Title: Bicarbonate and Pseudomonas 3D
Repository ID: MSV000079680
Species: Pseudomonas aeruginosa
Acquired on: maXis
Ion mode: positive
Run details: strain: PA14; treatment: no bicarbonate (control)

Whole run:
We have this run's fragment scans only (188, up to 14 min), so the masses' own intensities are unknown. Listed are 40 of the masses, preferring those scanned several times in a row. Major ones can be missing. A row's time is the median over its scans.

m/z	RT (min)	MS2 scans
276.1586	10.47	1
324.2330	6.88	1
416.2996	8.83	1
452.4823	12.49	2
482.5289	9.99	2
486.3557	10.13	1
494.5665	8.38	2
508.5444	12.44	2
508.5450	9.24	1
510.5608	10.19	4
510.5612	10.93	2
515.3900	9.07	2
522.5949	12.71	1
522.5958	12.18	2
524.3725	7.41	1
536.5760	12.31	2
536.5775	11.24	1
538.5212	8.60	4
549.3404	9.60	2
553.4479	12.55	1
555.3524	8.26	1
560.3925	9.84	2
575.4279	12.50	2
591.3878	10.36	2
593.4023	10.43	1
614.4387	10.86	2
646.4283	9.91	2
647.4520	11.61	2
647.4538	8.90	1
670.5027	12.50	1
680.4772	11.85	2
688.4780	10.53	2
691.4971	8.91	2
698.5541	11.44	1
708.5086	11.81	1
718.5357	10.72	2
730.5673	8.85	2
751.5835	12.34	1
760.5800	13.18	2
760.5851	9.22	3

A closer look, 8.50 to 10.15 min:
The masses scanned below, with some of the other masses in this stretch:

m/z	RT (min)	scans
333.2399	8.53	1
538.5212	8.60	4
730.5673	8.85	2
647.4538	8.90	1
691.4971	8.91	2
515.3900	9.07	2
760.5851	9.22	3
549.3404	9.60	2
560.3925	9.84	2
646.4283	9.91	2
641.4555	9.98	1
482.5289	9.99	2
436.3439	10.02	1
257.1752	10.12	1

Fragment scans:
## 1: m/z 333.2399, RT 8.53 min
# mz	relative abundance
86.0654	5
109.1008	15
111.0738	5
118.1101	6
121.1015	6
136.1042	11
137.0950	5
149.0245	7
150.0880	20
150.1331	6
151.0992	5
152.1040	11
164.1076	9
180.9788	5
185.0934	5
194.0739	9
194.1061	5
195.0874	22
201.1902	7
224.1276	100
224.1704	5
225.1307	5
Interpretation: By mass alone: 121.1015 C9H13+, 109.1008 C8H13+. No confident formula. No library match.

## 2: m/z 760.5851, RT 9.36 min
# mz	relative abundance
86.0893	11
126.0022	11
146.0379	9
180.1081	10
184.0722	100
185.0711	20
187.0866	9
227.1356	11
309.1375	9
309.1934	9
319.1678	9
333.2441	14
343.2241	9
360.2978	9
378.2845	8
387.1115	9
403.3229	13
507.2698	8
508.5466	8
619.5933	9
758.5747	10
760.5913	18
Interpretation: C42H83NO8P+; most likely C42H82NO8P as [M+H]+. No structure assigned. Estimated probability 0.83. Likely class: Glycerophospholipids.
Fragment ions:
- 184.0722: C5H15NO4P+
- 508.5466: C34H70NO+
- 760.5913: C42H83NO8P+ (precursor)

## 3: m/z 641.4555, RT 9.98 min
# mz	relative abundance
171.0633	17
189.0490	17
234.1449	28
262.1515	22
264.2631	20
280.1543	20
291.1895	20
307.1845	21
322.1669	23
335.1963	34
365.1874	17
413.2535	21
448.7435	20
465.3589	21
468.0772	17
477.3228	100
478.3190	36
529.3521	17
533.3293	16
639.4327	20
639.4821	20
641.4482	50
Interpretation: No confident formula. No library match.

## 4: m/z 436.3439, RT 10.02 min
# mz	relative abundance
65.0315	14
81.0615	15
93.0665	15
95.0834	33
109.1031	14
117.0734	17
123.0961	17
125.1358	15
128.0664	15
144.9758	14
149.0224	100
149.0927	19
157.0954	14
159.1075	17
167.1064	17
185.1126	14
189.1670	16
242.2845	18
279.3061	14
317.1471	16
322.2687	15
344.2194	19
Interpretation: Best ion formula, uncertain: C26H46NO4+. Some main peaks are unassigned, so the spectrum may be mixed.

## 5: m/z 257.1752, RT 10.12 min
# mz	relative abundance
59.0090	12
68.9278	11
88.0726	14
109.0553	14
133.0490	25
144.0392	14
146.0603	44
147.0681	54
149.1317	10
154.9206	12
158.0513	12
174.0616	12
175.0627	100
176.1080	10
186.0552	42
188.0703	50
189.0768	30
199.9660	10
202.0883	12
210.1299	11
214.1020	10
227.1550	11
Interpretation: Best ion formula, uncertain: C14H25O4+. The call may need more than this one scan. Some main peaks are unassigned, so the spectrum may be mixed.

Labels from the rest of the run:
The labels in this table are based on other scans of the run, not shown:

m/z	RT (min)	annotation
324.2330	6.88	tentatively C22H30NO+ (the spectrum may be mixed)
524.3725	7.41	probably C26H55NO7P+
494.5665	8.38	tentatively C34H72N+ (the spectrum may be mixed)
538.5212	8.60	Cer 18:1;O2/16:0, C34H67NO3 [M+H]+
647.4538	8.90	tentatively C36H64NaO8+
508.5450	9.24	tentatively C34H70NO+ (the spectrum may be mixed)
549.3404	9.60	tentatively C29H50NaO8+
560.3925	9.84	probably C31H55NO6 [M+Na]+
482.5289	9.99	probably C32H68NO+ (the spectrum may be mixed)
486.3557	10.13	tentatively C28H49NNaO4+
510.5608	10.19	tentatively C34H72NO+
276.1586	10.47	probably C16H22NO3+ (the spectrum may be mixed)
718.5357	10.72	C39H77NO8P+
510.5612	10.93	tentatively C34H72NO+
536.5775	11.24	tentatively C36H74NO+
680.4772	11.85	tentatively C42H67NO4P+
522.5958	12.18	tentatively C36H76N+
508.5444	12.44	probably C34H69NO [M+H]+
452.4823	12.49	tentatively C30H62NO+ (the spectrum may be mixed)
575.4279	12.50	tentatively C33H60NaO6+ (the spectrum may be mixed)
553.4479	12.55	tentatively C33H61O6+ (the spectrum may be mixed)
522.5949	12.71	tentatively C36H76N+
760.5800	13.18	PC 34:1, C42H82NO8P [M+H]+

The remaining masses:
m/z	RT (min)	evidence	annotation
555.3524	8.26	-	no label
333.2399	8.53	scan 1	no label
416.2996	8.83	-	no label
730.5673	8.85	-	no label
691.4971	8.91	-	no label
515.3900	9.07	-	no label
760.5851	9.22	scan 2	probably C42H82NO8P [M+H]+
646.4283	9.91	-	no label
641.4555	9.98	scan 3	no label
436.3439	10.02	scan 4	tentatively C26H46NO4+ (the spectrum may be mixed)
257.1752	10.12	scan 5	tentatively C14H25O4+ (the spectrum may be mixed)
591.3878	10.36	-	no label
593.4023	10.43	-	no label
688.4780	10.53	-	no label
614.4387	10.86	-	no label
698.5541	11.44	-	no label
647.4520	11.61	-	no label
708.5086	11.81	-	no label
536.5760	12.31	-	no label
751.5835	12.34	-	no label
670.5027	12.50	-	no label